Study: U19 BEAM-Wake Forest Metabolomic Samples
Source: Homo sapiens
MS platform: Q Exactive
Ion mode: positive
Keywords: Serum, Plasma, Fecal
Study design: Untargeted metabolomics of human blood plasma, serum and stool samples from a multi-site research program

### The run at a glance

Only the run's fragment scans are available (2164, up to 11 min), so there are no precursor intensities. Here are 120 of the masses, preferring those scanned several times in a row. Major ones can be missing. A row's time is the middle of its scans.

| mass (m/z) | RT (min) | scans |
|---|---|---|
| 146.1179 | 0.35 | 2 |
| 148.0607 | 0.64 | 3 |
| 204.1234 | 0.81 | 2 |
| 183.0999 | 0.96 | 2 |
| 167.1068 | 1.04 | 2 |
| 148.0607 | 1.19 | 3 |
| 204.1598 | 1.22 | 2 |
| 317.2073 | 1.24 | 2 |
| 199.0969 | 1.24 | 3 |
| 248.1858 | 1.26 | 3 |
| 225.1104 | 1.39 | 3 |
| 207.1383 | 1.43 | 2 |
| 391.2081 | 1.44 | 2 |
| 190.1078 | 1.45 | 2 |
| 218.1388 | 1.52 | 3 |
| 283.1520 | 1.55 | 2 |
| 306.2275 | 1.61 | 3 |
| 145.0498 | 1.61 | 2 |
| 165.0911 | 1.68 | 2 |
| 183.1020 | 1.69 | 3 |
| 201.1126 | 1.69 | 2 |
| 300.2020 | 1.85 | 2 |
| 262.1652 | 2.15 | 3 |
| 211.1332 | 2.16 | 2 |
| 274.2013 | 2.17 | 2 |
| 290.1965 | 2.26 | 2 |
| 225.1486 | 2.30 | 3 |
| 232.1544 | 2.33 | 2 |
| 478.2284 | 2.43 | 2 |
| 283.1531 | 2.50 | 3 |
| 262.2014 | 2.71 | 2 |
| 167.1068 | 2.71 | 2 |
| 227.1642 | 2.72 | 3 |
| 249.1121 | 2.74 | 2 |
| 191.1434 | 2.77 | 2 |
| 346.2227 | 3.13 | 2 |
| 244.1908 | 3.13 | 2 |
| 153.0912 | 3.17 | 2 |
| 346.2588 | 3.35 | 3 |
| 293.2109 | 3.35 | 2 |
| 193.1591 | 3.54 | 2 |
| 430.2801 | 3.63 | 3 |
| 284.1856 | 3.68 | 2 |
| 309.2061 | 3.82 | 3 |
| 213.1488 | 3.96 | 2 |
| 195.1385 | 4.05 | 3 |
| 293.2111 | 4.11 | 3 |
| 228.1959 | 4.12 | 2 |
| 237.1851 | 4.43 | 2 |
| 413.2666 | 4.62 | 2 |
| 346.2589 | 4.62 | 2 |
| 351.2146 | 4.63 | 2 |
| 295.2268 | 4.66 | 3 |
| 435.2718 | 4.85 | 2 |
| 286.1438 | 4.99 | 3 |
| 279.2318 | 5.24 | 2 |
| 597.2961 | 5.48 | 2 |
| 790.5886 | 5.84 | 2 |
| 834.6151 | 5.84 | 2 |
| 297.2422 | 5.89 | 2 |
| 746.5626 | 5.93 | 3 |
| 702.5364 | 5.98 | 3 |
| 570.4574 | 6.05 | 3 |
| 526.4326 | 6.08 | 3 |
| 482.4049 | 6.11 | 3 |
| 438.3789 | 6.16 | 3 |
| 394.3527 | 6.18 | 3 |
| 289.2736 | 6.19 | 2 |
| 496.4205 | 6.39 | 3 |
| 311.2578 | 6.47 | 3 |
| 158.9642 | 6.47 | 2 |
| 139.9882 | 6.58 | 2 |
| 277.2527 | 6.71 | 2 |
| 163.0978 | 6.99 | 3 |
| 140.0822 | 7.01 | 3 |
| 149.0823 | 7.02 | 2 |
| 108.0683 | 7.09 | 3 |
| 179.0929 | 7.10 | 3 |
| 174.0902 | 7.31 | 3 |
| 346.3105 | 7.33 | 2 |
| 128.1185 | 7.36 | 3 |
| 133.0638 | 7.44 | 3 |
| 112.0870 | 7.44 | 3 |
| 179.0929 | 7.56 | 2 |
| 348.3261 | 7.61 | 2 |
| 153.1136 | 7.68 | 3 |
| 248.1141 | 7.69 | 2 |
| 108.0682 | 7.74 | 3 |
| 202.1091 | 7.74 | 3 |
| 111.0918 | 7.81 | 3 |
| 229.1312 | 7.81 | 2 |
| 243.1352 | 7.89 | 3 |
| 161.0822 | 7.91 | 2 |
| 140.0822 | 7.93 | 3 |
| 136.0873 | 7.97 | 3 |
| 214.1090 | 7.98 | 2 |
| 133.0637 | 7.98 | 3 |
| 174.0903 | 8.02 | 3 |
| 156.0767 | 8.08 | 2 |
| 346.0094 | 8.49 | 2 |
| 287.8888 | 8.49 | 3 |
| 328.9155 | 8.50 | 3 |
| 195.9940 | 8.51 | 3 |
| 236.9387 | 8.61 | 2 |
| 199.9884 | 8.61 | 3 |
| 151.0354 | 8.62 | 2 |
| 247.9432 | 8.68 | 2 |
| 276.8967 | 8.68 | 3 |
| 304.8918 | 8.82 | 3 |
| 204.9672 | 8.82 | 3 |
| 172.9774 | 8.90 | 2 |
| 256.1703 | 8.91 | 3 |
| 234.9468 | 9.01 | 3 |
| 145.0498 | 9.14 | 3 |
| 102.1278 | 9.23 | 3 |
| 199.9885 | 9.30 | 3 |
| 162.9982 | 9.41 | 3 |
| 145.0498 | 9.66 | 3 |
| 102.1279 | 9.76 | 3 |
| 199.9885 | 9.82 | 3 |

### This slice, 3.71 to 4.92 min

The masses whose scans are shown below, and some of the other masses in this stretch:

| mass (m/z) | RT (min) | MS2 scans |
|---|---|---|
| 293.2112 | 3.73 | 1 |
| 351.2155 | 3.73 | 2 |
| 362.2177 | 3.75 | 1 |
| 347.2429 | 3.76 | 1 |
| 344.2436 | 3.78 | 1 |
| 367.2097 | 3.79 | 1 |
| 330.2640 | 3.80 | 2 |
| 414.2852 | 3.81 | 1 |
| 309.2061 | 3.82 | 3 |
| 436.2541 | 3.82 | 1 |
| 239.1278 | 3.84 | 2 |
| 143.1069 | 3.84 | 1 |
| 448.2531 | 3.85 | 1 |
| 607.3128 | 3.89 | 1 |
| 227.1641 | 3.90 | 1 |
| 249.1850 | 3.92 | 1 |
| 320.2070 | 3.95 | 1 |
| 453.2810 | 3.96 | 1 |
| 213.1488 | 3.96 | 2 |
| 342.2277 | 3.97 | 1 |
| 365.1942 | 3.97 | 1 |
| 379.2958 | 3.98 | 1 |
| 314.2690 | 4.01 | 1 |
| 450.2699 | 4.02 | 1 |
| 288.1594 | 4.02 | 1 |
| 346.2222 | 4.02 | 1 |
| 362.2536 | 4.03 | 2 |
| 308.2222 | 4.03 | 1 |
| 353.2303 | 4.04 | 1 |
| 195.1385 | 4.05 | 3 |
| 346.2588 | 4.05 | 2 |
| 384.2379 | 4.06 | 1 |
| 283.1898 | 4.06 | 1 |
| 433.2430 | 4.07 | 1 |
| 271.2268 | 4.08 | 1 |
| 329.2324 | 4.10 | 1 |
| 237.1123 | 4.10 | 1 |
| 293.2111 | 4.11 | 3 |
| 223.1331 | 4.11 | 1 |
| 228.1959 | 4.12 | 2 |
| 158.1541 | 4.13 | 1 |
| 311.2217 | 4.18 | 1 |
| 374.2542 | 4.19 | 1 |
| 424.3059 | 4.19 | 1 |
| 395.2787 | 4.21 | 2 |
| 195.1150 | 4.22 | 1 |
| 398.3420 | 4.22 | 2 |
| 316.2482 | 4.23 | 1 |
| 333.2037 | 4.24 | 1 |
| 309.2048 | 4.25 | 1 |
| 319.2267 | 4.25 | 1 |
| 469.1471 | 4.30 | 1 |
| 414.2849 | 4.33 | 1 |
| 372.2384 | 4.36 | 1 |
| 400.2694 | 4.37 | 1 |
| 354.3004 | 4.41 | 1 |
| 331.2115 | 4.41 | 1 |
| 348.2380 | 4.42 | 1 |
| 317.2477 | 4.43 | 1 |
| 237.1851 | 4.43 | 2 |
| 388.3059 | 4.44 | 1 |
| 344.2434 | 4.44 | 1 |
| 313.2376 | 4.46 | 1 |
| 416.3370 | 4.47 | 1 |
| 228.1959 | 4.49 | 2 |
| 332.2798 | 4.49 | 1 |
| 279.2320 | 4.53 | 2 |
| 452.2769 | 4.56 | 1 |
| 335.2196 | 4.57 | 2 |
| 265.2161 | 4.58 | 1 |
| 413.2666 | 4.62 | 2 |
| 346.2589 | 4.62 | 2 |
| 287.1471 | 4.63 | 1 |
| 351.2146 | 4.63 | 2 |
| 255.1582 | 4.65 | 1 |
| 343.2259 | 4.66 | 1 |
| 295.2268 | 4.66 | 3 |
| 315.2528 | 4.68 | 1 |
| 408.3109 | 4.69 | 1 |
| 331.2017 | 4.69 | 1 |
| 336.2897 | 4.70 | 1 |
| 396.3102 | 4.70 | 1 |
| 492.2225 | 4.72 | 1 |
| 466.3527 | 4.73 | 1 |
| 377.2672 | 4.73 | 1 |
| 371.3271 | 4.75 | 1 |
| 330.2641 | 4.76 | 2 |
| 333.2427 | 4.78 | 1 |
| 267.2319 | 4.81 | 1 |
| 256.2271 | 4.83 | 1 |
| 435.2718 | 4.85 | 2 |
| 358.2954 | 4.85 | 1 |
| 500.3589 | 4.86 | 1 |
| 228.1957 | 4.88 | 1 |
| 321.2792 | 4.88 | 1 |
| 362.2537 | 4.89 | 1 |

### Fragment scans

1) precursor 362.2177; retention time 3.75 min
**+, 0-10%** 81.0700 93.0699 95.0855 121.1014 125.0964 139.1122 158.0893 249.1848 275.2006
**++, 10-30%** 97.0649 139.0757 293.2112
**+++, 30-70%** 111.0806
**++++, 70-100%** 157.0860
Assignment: Ion C17H32NO7+, likely [M+NH4]+ of C17H28O7; structure open.
Candidates for C17H28O7 [M+NH4]+, with the chance of each:
Monic acid A, CC(=CC(=O)O)CC1OCC(CC2OC2C(C)C(C)O)C(O)C1O, p=0.28
something else, p=0.72
Fragment ions:
m/z 249.1848 C16H25O2+
m/z 157.0860 C8H13O3+
m/z 139.1122 C9H15O+
m/z 139.0757 C8H11O2+
m/z 125.0964 C8H13O+
m/z 121.1014 C9H13+
m/z 111.0806 C7H11O+
m/z 97.0649 C6H9O+
m/z 95.0855 C7H11+
m/z 93.0699 C7H9+
m/z 81.0700 C6H9+

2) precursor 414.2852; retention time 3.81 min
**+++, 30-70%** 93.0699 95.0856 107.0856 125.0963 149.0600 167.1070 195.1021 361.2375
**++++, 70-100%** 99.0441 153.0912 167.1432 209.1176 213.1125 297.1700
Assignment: Composition C22H40NO6+; not identified further.
Fragment ions:
m/z 361.2375 C22H33O4+ (2 H2O + NH3 lost)
m/z 297.1700 C16H25O5+ (C6H15NO lost)
m/z 213.1125 C11H17O4+
m/z 209.1176 C12H17O3+
m/z 195.1021 C11H15O3+
m/z 167.1432 C11H19O+
m/z 167.1070 C10H15O2+
m/z 153.0912 C9H13O2+
m/z 149.0600 C9H9O2+
m/z 125.0963 C8H13O+
m/z 107.0856 C8H11+
m/z 99.0441 C5H7O2+
m/z 95.0856 C7H11+
m/z 93.0699 C7H9+

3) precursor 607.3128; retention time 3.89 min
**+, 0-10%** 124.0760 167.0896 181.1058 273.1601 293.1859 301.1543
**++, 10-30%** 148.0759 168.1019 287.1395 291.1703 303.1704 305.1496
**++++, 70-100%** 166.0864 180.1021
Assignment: Composition C33H43N4O7+; not identified further. Class: Tetrapyrroles and derivatives.
Fragment ions:
m/z 305.1496 C16H21N2O4+
m/z 303.1704 C17H23N2O3+
m/z 301.1543 C17H21N2O3+
m/z 293.1859 C16H25N2O3+
m/z 291.1703 C16H23N2O3+
m/z 287.1395 C16H19N2O3+
m/z 273.1601 C16H21N2O2+
m/z 180.1021 C10H14NO2+
m/z 168.1019 C9H14NO2+
m/z 166.0864 C9H12NO2+
m/z 148.0759 C9H10NO+
m/z 124.0760 C7H10NO+

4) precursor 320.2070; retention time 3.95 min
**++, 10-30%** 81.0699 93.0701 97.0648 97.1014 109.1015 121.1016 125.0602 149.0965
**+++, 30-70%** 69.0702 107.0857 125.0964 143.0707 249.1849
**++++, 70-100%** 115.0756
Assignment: Tentative composition C15H30NO6+.
Fragment ions:
m/z 149.0965 C10H13O+
m/z 143.0707 C7H11O3+ (C8H19NO3 lost)
m/z 125.0964 C8H13O+ (C7H17NO5 lost)
m/z 125.0602 C7H9O2+
m/z 121.1016 C9H13+
m/z 115.0756 C6H11O2+
m/z 109.1015 C8H13+
m/z 107.0857 C8H11+
m/z 97.1014 C7H13+
m/z 97.0648 C6H9O+
m/z 93.0701 C7H9+
m/z 81.0699 C6H9+
m/z 69.0702 C5H9+

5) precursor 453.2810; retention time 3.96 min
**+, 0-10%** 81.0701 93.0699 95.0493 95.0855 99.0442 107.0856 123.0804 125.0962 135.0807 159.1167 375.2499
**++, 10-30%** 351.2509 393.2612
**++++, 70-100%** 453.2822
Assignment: Precursor loses C2H4O2 to 393.2612. Low-mass fragments fit 159.1167 C12H15+, 135.0807 C9H11O+, 125.0962 C8H13O+, 123.0804 C8H11O+, 107.0856 C8H11+, 99.0442 C5H7O2+, 95.0855 C7H11+, 95.0493 C6H7O+, 93.0699 C7H9+, 81.0701 C6H9+. No confident formula. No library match.

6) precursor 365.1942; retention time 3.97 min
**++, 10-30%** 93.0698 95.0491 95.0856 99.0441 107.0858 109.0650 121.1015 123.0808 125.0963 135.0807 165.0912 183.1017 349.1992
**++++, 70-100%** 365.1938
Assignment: Composition C18H30NaO6+; not identified further. This ion alone may not settle the call.
Fragment ions:
m/z 365.1938 C18H30NaO6+ (precursor)
m/z 183.1017 C10H15O3+ (C8H15NaO3 lost)
m/z 165.0912 C10H13O2+
m/z 135.0807 C9H11O+
m/z 125.0963 C8H13O+
m/z 123.0808 C8H11O+
m/z 121.1015 C9H13+
m/z 109.0650 C7H9O+
m/z 107.0858 C8H11+
m/z 99.0441 C5H7O2+
m/z 95.0856 C7H11+
m/z 95.0491 C6H7O+
m/z 93.0698 C7H9+

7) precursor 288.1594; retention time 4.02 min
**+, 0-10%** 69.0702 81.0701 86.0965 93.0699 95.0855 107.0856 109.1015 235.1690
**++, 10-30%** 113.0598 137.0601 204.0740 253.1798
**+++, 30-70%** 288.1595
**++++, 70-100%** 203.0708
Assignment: Composition C17H22NO3+; not identified further. A better scan would help confirm this.
Fragment ions:
m/z 288.1595 C17H22NO3+ (precursor)
m/z 203.0708 C12H11O3+ (C5H11N lost)
m/z 137.0601 C8H9O2+ (C9H13NO lost)
m/z 113.0598 C6H9O2+ (C11H13NO lost)
m/z 109.1015 C8H13+ (C9H9NO3 lost)
m/z 107.0856 C8H11+ (C9H11NO3 lost)
m/z 95.0855 C7H11+ (C10H11NO3 lost)
m/z 93.0699 C7H9+ (C10H13NO3 lost)
m/z 86.0965 C5H12N+
m/z 81.0701 C6H9+
m/z 69.0702 C5H9+

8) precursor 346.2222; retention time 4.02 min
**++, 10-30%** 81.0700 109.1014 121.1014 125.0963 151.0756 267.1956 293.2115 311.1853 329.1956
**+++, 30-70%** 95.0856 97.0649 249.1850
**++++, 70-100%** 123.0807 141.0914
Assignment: Composition C17H32NO6+; not identified further.
Fragment ions:
m/z 329.1956 C17H29O6+ (NH3 lost)
m/z 311.1853 C17H27O5+ (H2O + NH3 lost)
m/z 267.1956 C16H27O3+ (CH5NO3 lost)
m/z 249.1850 C16H25O2+
m/z 151.0756 C9H11O2+
m/z 141.0914 C8H13O2+
m/z 125.0963 C8H13O+
m/z 123.0807 C8H11O+
m/z 121.1014 C9H13+
m/z 109.1014 C8H13+
m/z 97.0649 C6H9O+
m/z 95.0856 C7H11+
m/z 81.0700 C6H9+

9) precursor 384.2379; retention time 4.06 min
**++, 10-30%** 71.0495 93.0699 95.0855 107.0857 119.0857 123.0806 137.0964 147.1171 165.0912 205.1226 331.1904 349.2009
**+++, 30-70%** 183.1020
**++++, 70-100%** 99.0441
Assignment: Ion C20H34NO6+, likely [M+NH4]+ of C20H30O6; structure open.
Fragment ions:
m/z 349.2009 C20H29O5+ (H2O + NH3 lost)
m/z 331.1904 C20H27O4+ (2 H2O + NH3 lost)
m/z 205.1226 C13H17O2+ (C7H17NO4 lost)
m/z 183.1020 C10H15O3+
m/z 165.0912 C10H13O2+
m/z 147.1171 C11H15+
m/z 137.0964 C9H13O+
m/z 123.0806 C8H11O+
m/z 119.0857 C9H11+
m/z 107.0857 C8H11+
m/z 99.0441 C5H7O2+
m/z 95.0855 C7H11+
m/z 93.0699 C7H9+
m/z 71.0495 C4H7O+

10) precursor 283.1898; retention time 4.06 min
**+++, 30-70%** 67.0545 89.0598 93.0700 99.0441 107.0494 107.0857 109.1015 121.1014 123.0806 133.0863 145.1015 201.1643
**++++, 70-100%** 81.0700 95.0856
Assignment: Composition C16H27O4+; not identified further.
Fragment ions:
m/z 201.1643 C15H21+
m/z 145.1015 C11H13+
m/z 123.0806 C8H11O+ (C8H16O3 lost)
m/z 121.1014 C9H13+ (C7H14O4 lost)
m/z 109.1015 C8H13+ (C8H14O4 lost)
m/z 107.0857 C8H11+ (C8H16O4 lost)
m/z 107.0494 C7H7O+ (C9H20O3 lost)
m/z 99.0441 C5H7O2+ (C11H20O2 lost)
m/z 95.0856 C7H11+ (C9H16O4 lost)
m/z 93.0700 C7H9+ (C9H18O4 lost)
m/z 81.0700 C6H9+
m/z 67.0545 C5H7+

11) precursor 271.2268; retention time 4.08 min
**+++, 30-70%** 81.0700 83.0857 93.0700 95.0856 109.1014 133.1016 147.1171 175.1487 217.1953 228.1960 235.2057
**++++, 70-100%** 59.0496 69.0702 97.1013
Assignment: Level 3: related to the [M+H]+ ion of 16-hydroxypalmitic acid, O=C(O)CCCCCCCCCCCCCCCO, with -H2 (-2.0157 Da). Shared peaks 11, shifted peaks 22. Ion C16H31O3+, neutral C16H30O3. The link is tentative.
Fragment ions:
m/z 235.2057 C16H27O+ (2 H2O lost)
m/z 217.1953 C16H25+ (3 H2O lost)
m/z 175.1487 C13H19+
m/z 147.1171 C11H15+
m/z 133.1016 C10H13+
m/z 109.1014 C8H13+ (C8H18O3 lost)
m/z 97.1013 C7H13+ (C9H18O3 lost)
m/z 95.0856 C7H11+ (C9H20O3 lost)
m/z 93.0700 C7H9+
m/z 83.0857 C6H11+ (C10H20O3 lost)
m/z 81.0700 C6H9+ (C10H22O3 lost)
m/z 69.0702 C5H9+

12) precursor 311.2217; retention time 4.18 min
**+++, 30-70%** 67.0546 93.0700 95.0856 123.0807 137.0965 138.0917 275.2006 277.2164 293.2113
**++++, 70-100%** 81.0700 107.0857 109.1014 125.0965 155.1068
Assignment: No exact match. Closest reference: FA 18:2;O ([M+H]+ 297.2424), shifted by +13.9793 (+O -H2). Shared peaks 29, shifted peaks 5. Likely C18H30O4, observed as [M+H]+. The formula is firmer than the structure.
Fragment ions:
m/z 293.2113 C18H29O3+ (H2O lost)
m/z 275.2006 C18H27O2+ (2 H2O lost)
m/z 137.0965 C9H13O+ (C9H18O3 lost)
m/z 125.0965 C8H13O+ (C10H18O3 lost)
m/z 123.0807 C8H11O+ (C10H20O3 lost)
m/z 109.1014 C8H13+
m/z 107.0857 C8H11+
m/z 95.0856 C7H11+
m/z 93.0700 C7H9+
m/z 81.0700 C6H9+
m/z 67.0546 C5H7+

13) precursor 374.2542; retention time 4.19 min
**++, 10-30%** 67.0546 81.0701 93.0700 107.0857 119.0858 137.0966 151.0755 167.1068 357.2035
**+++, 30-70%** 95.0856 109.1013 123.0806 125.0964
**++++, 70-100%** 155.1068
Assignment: Tentative composition C19H36NO6+. This ion alone may not settle the call.
Fragment ions:
m/z 167.1068 C10H15O2+
m/z 155.1068 C9H15O2+
m/z 151.0755 C9H11O2+
m/z 137.0966 C9H13O+
m/z 125.0964 C8H13O+
m/z 123.0806 C8H11O+
m/z 119.0858 C9H11+
m/z 109.1013 C8H13+
m/z 107.0857 C8H11+
m/z 95.0856 C7H11+
m/z 93.0700 C7H9+
m/z 81.0701 C6H9+
m/z 67.0546 C5H7+

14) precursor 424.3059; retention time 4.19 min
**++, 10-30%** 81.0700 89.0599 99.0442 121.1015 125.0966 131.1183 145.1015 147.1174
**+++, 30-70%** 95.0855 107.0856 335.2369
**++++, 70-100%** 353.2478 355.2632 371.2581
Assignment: Composition C24H42NO5+; not identified further.
Fragment ions:
m/z 371.2581 C24H35O3+ (2 H2O + NH3 lost)
m/z 353.2478 C24H33O2+
m/z 335.2369 C24H31O+
m/z 147.1174 C11H15+
m/z 145.1015 C11H13+
m/z 125.0966 C8H13O+
m/z 121.1015 C9H13+
m/z 107.0856 C8H11+
m/z 99.0442 C5H7O2+
m/z 95.0855 C7H11+
m/z 81.0700 C6H9+

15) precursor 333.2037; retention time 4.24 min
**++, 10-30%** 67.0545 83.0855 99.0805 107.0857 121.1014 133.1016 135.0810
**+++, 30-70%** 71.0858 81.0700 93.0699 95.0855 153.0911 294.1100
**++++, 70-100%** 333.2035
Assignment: Composition C18H30NaO4+; not identified further. This ion alone may not settle the call.
Fragment ions:
m/z 333.2035 C18H30NaO4+ (precursor)
m/z 153.0911 C9H13O2+ (C9H17NaO2 lost)
m/z 135.0810 C9H11O+ (C9H19NaO3 lost)
m/z 133.1016 C10H13+
m/z 121.1014 C9H13+
m/z 107.0857 C8H11+
m/z 99.0805 C6H11O+
m/z 95.0855 C7H11+
m/z 93.0699 C7H9+
m/z 83.0855 C6H11+
m/z 81.0700 C6H9+
m/z 71.0858 C5H11+
m/z 67.0545 C5H7+

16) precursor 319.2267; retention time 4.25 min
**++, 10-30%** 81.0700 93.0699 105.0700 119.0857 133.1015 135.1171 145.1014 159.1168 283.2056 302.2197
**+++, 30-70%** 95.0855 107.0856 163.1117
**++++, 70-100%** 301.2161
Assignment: Composition C20H31O3+; not identified further.
Fragment ions:
m/z 301.2161 C20H29O2+ (H2O lost)
m/z 283.2056 C20H27O+ (2 H2O lost)
m/z 163.1117 C11H15O+ (C9H16O2 lost)
m/z 159.1168 C12H15+ (C8H16O3 lost)
m/z 145.1014 C11H13+ (C9H18O3 lost)
m/z 135.1171 C10H15+ (C10H16O3 lost)
m/z 133.1015 C10H13+ (C10H18O3 lost)
m/z 119.0857 C9H11+
m/z 107.0856 C8H11+
m/z 105.0700 C8H9+
m/z 95.0855 C7H11+
m/z 93.0699 C7H9+
m/z 81.0700 C6H9+

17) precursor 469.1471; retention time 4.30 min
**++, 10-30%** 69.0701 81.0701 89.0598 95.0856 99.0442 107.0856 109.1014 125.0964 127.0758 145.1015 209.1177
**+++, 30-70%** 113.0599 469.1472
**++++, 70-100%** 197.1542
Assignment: Ion C23H26NaO9+, likely [M+Na]+ of C23H26O9; structure open. This ion alone may not settle the call.
Fragment ions:
m/z 469.1472 C23H26NaO9+ (precursor)
m/z 209.1177 C12H17O3+
m/z 197.1542 C12H21O2+
m/z 145.1015 C11H13+
m/z 127.0758 C7H11O2+
m/z 125.0964 C8H13O+
m/z 113.0599 C6H9O2+
m/z 109.1014 C8H13+
m/z 107.0856 C8H11+
m/z 99.0442 C5H7O2+
m/z 95.0856 C7H11+
m/z 89.0598 C4H9O2+
m/z 81.0701 C6H9+
m/z 69.0701 C5H9+

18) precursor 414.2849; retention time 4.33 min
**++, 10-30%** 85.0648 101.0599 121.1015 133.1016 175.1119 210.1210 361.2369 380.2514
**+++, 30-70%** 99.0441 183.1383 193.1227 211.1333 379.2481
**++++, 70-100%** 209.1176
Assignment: Ion C22H40NO6+, likely [M+NH4]+ of C22H36O6; structure open.
Fragment ions:
m/z 379.2481 C22H35O5+ (H2O + NH3 lost)
m/z 361.2369 C22H33O4+ (2 H2O + NH3 lost)
m/z 211.1333 C12H19O3+
m/z 209.1176 C12H17O3+
m/z 193.1227 C12H17O2+
m/z 183.1383 C11H19O2+
m/z 175.1119 C12H15O+
m/z 133.1016 C10H13+
m/z 121.1015 C9H13+
m/z 101.0599 C5H9O2+
m/z 99.0441 C5H7O2+
m/z 85.0648 C5H9O+

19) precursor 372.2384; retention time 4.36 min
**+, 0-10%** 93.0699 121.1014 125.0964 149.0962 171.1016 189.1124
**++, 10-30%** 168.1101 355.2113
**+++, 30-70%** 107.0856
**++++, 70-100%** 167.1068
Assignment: Ion C19H34NO6+, likely [M+NH4]+ of C19H30O6; structure open.
Fragment ions:
m/z 355.2113 C19H31O6+ (NH3 lost)
m/z 189.1124 C9H17O4+ (C10H17NO2 lost)
m/z 171.1016 C9H15O3+
m/z 167.1068 C10H15O2+
m/z 149.0962 C10H13O+
m/z 125.0964 C8H13O+
m/z 121.1014 C9H13+
m/z 107.0856 C8H11+
m/z 93.0699 C7H9+

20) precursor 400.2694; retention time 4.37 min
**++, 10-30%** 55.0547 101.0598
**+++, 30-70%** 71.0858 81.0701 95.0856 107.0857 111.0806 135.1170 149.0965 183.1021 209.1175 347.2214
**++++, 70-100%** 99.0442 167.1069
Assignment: Composition C21H38NO6+; not identified further.
Fragment ions:
m/z 347.2214 C21H31O4+ (2 H2O + NH3 lost)
m/z 209.1175 C12H17O3+ (C9H21NO3 lost)
m/z 183.1021 C10H15O3+
m/z 167.1069 C10H15O2+
m/z 149.0965 C10H13O+
m/z 135.1170 C10H15+
m/z 111.0806 C7H11O+
m/z 107.0857 C8H11+
m/z 101.0598 C5H9O2+
m/z 99.0442 C5H7O2+
m/z 95.0856 C7H11+
m/z 81.0701 C6H9+
m/z 71.0858 C5H11+
m/z 55.0547 C4H7+

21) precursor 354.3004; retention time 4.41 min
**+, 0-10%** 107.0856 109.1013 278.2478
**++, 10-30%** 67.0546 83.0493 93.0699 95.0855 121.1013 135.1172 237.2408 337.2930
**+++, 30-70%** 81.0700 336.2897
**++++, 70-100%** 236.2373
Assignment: Ion C21H40NO3+, likely [M+H]+ of C21H39NO3; structure open.
Fragment ions:
m/z 336.2897 C21H38NO2+ (H2O lost)
m/z 278.2478 C18H32NO+ (C3H8O2 lost)
m/z 236.2373 C16H30N+ (C5H10O3 lost)
m/z 135.1172 C10H15+
m/z 121.1013 C9H13+
m/z 109.1013 C8H13+
m/z 107.0856 C8H11+
m/z 95.0855 C7H11+
m/z 93.0699 C7H9+
m/z 83.0493 C5H7O+
m/z 81.0700 C6H9+
m/z 67.0546 C5H7+

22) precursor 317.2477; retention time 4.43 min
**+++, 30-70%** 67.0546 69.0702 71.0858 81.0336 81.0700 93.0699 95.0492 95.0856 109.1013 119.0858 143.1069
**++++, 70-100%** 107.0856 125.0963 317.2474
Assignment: Composition C21H33O2+; not identified further.
Fragment ions:
m/z 317.2474 C21H33O2+ (precursor)
m/z 143.1069 C8H15O2+ (C13H18 lost)
m/z 125.0963 C8H13O+ (C13H20O lost)
m/z 119.0858 C9H11+ (C12H22O2 lost)
m/z 109.1013 C8H13+
m/z 107.0856 C8H11+
m/z 95.0856 C7H11+
m/z 95.0492 C6H7O+
m/z 93.0699 C7H9+
m/z 81.0700 C6H9+
m/z 81.0336 C5H5O+
m/z 71.0858 C5H11+
m/z 69.0702 C5H9+
m/z 67.0546 C5H7+

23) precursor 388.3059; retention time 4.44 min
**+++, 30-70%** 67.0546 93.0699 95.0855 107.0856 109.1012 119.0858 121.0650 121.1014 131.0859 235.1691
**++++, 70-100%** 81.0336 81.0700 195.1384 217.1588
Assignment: Ion C21H42NO5+, likely [M+NH4]+ of C21H38O5; structure open. Class: Fatty Acyls.
Fragment ions:
m/z 195.1384 C12H19O2+
m/z 131.0859 C10H11+
m/z 121.1014 C9H13+
m/z 121.0650 C8H9O+
m/z 119.0858 C9H11+
m/z 109.1012 C8H13+
m/z 107.0856 C8H11+
m/z 95.0855 C7H11+
m/z 93.0699 C7H9+
m/z 81.0700 C6H9+
m/z 81.0336 C5H5O+
m/z 67.0546 C5H7+

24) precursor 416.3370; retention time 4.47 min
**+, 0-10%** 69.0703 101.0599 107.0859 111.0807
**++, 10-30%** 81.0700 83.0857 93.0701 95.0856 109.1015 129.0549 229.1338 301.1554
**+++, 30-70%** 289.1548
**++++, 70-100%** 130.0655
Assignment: Low-mass fragments fit 130.0655 C9H8N+, 129.0549 C6H9O3+, 111.0807 C7H11O+, 109.1015 C8H13+, 107.0859 C8H11+, 101.0599 C5H9O2+, 95.0856 C7H11+, 93.0701 C7H9+, 83.0857 C6H11+, 81.0700 C6H9+, 69.0703 C5H9+. No confident formula. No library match.

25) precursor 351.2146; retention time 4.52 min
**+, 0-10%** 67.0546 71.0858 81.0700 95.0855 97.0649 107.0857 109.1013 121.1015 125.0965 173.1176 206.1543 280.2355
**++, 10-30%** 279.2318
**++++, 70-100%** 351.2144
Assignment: Ion C18H32NaO5+, likely [M+Na]+ of C18H32O5; structure open.
Fragment ions:
m/z 351.2144 C18H32NaO5+ (precursor)
m/z 173.1176 C9H17O3+ (C9H15NaO2 lost)
m/z 125.0965 C8H13O+
m/z 121.1015 C9H13+
m/z 109.1013 C8H13+
m/z 107.0857 C8H11+
m/z 97.0649 C6H9O+
m/z 95.0855 C7H11+
m/z 81.0700 C6H9+
m/z 71.0858 C5H11+
m/z 67.0546 C5H7+

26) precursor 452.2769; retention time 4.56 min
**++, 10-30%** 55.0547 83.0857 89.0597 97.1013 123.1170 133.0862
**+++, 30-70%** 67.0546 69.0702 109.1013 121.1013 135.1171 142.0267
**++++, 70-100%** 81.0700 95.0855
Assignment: Candidate ion formulas, none certain: C21H43NO7P+ 0.76. If right, neutral C21H42NO7P, [M+H]+. Under C21H43NO7P+: peaks explained: 142.0267 C2H9NO4P+, 135.1171 C10H15+, 133.0862 C6H13O3+, 123.1170 C9H15+, 121.1013 C9H13+, 109.1013 C8H13+, 97.1013 C7H13+, 95.0855 C7H11+, 89.0597 C4H9O2+, 83.0857 C6H11+, 81.0700 C6H9+, 69.0702 C5H9+, 67.0546 C5H7+, 55.0547 C4H7+. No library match. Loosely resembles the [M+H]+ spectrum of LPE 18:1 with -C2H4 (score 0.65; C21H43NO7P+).

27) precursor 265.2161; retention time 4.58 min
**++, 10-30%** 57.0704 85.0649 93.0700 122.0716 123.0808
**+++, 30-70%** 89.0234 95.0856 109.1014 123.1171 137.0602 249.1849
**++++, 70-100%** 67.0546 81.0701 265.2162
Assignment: Composition C17H29O2+; not identified further.
Fragment ions:
m/z 265.2162 C17H29O2+ (precursor)
m/z 249.1849 C16H25O2+ (CH4 lost)
m/z 137.0602 C8H9O2+ (C9H20 lost)
m/z 123.1171 C9H15+ (C8H14O2 lost)
m/z 123.0808 C8H11O+ (C9H18O lost)
m/z 109.1014 C8H13+ (C9H16O2 lost)
m/z 95.0856 C7H11+ (C10H18O2 lost)
m/z 93.0700 C7H9+ (C10H20O2 lost)
m/z 85.0649 C5H9O+ (C12H20O lost)
m/z 81.0701 C6H9+ (C11H20O2 lost)
m/z 67.0546 C5H7+ (C12H22O2 lost)
m/z 57.0704 C4H9+

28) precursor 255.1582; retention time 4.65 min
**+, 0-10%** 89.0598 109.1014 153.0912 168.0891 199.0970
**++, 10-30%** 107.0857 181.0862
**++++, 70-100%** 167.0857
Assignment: Ion C14H23O4+, likely [M+H]+ of C14H22O4; structure open.
Fragment ions:
m/z 199.0970 C10H15O4+ (C4H8 lost)
m/z 181.0862 C10H13O3+ (C4H10O lost)
m/z 167.0857 C13H11+
m/z 153.0912 C9H13O2+ (C5H10O2 lost)
m/z 109.1014 C8H13+ (C6H10O4 lost)
m/z 107.0857 C8H11+ (C6H12O4 lost)

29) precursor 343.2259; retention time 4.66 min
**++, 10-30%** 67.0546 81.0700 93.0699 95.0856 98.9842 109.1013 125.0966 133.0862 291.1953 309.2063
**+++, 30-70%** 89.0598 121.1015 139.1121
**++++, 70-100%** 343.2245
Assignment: Low-mass fragments fit 139.1121 C9H15O+, 133.0862 C6H13O3+, 125.0966 C8H13O+, 121.1015 C9H13+, 109.1013 C8H13+, 95.0856 C7H11+, 93.0699 C7H9+, 89.0598 C4H9O2+, 81.0700 C6H9+, 67.0546 C5H7+. No confident formula. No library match.

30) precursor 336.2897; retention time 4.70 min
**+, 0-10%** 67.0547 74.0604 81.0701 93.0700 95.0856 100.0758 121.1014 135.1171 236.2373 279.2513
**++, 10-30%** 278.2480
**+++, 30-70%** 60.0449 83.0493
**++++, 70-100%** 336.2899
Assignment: Composition C21H38NO2+; not identified further.
Fragment ions:
m/z 336.2899 C21H38NO2+ (precursor)
m/z 278.2480 C18H32NO+ (C3H6O lost)
m/z 236.2373 C16H30N+ (C5H8O2 lost)
m/z 135.1171 C10H15+
m/z 121.1014 C9H13+
m/z 100.0758 C5H10NO+
m/z 95.0856 C7H11+
m/z 93.0700 C7H9+
m/z 83.0493 C5H7O+
m/z 81.0701 C6H9+
m/z 74.0604 C3H8NO+
m/z 67.0547 C5H7+
m/z 60.0449 C2H6NO+

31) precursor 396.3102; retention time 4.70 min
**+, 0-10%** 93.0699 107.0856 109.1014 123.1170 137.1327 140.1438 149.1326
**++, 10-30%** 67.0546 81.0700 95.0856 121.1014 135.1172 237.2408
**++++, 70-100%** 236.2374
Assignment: Composition C23H42NO4+; not identified further. Class: Fatty Acyls.
Fragment ions:
m/z 236.2374 C16H30N+ (C7H12O4 lost)
m/z 149.1326 C11H17+
m/z 140.1438 C9H18N+
m/z 137.1327 C10H17+
m/z 135.1172 C10H15+
m/z 123.1170 C9H15+
m/z 121.1014 C9H13+
m/z 109.1014 C8H13+
m/z 107.0856 C8H11+
m/z 95.0856 C7H11+
m/z 93.0699 C7H9+
m/z 81.0700 C6H9+
m/z 67.0546 C5H7+

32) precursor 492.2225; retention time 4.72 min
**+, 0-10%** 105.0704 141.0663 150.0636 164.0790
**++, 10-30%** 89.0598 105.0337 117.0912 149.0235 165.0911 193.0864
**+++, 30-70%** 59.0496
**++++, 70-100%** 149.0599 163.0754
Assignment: Ion C25H34NO9+, likely [M+NH4]+ of C25H30O9; structure open. Class: Benzene and substituted derivatives.
Fragment ions:
m/z 193.0864 C11H13O3+
m/z 165.0911 C10H13O2+
m/z 163.0754 C10H11O2+
m/z 149.0599 C9H9O2+
m/z 149.0235 C8H5O3+
m/z 117.0912 C6H13O2+
m/z 105.0704 C8H9+
m/z 105.0337 C7H5O+
m/z 89.0598 C4H9O2+
m/z 59.0496 C3H7O+

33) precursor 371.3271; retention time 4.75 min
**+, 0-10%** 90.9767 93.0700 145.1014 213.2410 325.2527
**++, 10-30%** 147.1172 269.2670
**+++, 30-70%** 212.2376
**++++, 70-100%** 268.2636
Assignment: Composition C21H43N2O3+; not identified further.
Fragment ions:
m/z 268.2636 C17H34NO+ (C4H9NO2 lost)
m/z 212.2376 C14H30N+ (C7H13NO3 lost)
m/z 147.1172 C11H15+
m/z 145.1014 C11H13+
m/z 93.0700 C7H9+

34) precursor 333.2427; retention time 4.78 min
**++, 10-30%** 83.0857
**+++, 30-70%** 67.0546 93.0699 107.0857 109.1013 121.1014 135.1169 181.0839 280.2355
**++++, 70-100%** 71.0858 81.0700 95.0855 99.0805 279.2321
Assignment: Composition C21H33O3+; not identified further. A better scan would help confirm this.
Fragment ions:
m/z 279.2321 C18H31O2+ (C3H2O lost)
m/z 135.1169 C10H15+ (C11H18O3 lost)
m/z 121.1014 C9H13+
m/z 109.1013 C8H13+
m/z 107.0857 C8H11+
m/z 99.0805 C6H11O+
m/z 95.0855 C7H11+
m/z 93.0699 C7H9+
m/z 83.0857 C6H11+
m/z 81.0700 C6H9+
m/z 71.0858 C5H11+
m/z 67.0546 C5H7+

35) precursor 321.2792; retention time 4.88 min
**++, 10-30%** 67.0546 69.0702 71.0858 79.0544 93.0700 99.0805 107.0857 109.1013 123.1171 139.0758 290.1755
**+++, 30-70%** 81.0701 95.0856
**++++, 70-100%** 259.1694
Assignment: Ion C21H37O2+, likely [M+H]+ of C21H36O2; structure open.
Candidates for C21H36O2 [M+H]+, with the chance of each:
prop-2-enyl octadeca-2,4-dienoate, C=CCOC(=O)C=CC=CCCCCCCCCCCCCC, p=0.05
[(2E,6E)-3,7,11-trimethyldodeca-2,6,10-trienyl] hexanoate, CCCCCC(=O)OCC=C(C)CCC=C(C)CCC=C(C)C, p=0.04
henicosa-1,20-diene-10,12-dione, C=CCCCCCCCC(=O)CC(=O)CCCCCCCC=C, p=0.03
something else, p=0.88
Fragment ions:
m/z 139.0758 C8H11O2+ (C13H26 lost)
m/z 123.1171 C9H15+ (C12H22O2 lost)
m/z 109.1013 C8H13+
m/z 107.0857 C8H11+
m/z 99.0805 C6H11O+
m/z 95.0856 C7H11+
m/z 93.0700 C7H9+
m/z 81.0701 C6H9+
m/z 79.0544 C6H7+
m/z 71.0858 C5H11+
m/z 69.0702 C5H9+
m/z 67.0546 C5H7+

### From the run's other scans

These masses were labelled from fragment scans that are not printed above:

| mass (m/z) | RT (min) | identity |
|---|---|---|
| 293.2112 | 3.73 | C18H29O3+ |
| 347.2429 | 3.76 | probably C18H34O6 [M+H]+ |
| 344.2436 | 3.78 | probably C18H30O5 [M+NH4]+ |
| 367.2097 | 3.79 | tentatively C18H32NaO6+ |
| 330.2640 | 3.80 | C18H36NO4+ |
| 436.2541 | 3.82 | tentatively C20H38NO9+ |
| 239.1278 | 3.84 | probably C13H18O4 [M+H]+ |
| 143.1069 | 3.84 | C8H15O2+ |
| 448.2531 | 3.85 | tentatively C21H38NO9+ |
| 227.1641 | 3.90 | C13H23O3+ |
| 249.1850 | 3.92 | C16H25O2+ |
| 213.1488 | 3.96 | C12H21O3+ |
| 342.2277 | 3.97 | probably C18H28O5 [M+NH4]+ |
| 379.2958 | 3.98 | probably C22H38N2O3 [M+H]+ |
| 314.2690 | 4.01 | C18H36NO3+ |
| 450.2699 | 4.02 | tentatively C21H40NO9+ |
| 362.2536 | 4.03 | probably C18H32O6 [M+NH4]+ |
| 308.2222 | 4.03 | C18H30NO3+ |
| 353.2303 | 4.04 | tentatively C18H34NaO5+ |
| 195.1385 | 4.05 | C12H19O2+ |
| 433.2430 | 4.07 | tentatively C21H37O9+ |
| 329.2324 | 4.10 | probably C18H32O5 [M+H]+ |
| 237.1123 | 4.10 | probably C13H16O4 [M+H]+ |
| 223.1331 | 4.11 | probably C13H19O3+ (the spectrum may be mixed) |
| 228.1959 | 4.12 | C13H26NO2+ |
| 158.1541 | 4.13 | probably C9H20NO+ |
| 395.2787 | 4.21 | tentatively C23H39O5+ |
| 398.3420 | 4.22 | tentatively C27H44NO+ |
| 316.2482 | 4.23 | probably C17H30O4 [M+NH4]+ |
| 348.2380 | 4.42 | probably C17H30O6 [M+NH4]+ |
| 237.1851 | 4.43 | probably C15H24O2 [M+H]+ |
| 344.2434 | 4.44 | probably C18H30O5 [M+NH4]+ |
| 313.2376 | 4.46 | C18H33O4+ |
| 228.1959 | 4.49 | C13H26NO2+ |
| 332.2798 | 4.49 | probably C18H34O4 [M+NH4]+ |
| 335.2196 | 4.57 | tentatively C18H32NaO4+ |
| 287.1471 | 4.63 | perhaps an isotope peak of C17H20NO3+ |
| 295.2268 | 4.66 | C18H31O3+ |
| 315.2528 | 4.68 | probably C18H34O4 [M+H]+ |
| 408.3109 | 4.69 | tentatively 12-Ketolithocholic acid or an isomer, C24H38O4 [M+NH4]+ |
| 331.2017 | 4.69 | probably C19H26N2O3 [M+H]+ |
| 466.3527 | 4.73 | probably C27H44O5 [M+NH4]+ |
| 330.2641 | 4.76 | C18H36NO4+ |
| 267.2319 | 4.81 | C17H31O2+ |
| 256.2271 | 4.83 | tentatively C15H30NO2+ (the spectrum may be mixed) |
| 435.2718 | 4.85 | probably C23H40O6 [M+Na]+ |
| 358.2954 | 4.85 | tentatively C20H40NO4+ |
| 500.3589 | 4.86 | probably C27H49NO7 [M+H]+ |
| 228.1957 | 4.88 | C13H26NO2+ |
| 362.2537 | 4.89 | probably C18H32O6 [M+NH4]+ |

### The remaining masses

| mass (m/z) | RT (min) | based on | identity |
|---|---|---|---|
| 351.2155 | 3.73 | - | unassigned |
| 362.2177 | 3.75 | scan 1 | probably C17H28O7 [M+NH4]+ |
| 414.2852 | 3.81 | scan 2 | C22H40NO6+ |
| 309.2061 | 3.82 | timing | probably [M+H-H2O]+ of the molecule that gives 344.2436 (C18H30O5) |
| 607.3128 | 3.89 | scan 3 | C33H43N4O7+ |
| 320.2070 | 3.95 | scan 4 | tentatively C15H30NO6+ |
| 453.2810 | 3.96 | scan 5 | unassigned |
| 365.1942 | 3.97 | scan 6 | probably C18H30NaO6+ |
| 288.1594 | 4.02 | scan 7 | probably C17H22NO3+ |
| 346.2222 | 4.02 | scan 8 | C17H32NO6+ |
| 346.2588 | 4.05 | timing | probably [M+NH4]+ of the molecule that gives 329.2324 (C18H32O5) |
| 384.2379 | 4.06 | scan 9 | probably C20H30O6 [M+NH4]+ |
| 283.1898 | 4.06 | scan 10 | C16H27O4+ |
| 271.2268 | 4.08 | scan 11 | probably C16H30O3 [M+H]+ |
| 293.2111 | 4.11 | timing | probably [M+H-2H2O]+ of the molecule that gives 329.2324 (C18H32O5) |
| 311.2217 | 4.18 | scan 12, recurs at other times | probably C18H30O4 [M+H]+ (perhaps background, or a peak's tail) |
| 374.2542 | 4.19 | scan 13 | tentatively C19H36NO6+ |
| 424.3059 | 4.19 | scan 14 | C24H42NO5+ |
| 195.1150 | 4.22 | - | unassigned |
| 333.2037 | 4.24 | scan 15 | probably C18H30NaO4+ |
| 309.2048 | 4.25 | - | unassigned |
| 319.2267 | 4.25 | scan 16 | C20H31O3+ |
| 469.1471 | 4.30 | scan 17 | probably C23H26O9 [M+Na]+ |
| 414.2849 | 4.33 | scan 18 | probably C22H36O6 [M+NH4]+ |
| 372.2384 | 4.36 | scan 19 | probably C19H30O6 [M+NH4]+ |
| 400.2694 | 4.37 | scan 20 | C21H38NO6+ |
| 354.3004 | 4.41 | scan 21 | probably C21H39NO3 [M+H]+ |
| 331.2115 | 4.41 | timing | probably [M+H]+ of the molecule that gives 348.2380 (C17H30O6) |
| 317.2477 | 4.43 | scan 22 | C21H33O2+ |
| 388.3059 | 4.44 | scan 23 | probably C21H38O5 [M+NH4]+ |
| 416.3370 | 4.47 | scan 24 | unassigned |
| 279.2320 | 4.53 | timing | probably [M+H-2H2O]+ of the molecule that gives 332.2798 (C18H34O4) |
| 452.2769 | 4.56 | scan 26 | unassigned |
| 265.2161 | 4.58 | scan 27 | C17H29O2+ |
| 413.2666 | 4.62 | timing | probably [M+Na]+ of the molecule that gives 408.3109 (tentatively 12-Ketolithocholic acid or an isomer) |
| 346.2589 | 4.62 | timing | probably [M+NH4]+ of the molecule that gives 351.2146 (C18H32O5) |
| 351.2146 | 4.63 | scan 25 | probably C18H32O5 [M+Na]+ |
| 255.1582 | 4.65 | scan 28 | probably C14H22O4 [M+H]+ |
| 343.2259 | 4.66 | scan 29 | unassigned |
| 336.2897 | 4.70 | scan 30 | C21H38NO2+ |
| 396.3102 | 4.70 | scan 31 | C23H42NO4+ |
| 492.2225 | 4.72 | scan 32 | probably C25H30O9 [M+NH4]+ |
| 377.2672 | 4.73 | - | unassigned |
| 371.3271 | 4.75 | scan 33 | C21H43N2O3+ |
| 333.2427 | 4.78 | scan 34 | probably C21H33O3+ |
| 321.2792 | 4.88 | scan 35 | probably C21H36O2 [M+H]+ |

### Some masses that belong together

- At 3.78 min, 2 masses probably come from one molecule, C18H30O5: 344.2436 [M+NH4]+ and 309.2061 [M+H-H2O]+.
- At 4.10 min, 3 masses probably come from one molecule, C18H32O5: 329.2324 [M+H]+, 346.2588 [M+NH4]+ and 293.2111 [M+H-2H2O]+.
- At 4.42 min, 2 masses probably come from one molecule, C17H30O6: 348.2380 [M+NH4]+ and 331.2115 [M+H]+.
- At 4.49 min, 2 masses probably come from one molecule, C18H34O4: 332.2798 [M+NH4]+ and 279.2320 [M+H-2H2O]+.
- At 4.63 min, 2 masses probably come from one molecule, C18H32O5: 351.2146 [M+Na]+ and 346.2589 [M+NH4]+.
- At 4.69 min, 2 masses probably come from one molecule, tentatively 12-Ketolithocholic acid or an isomer (C24H38O4): 408.3109 [M+NH4]+ and 413.2666 [M+Na]+.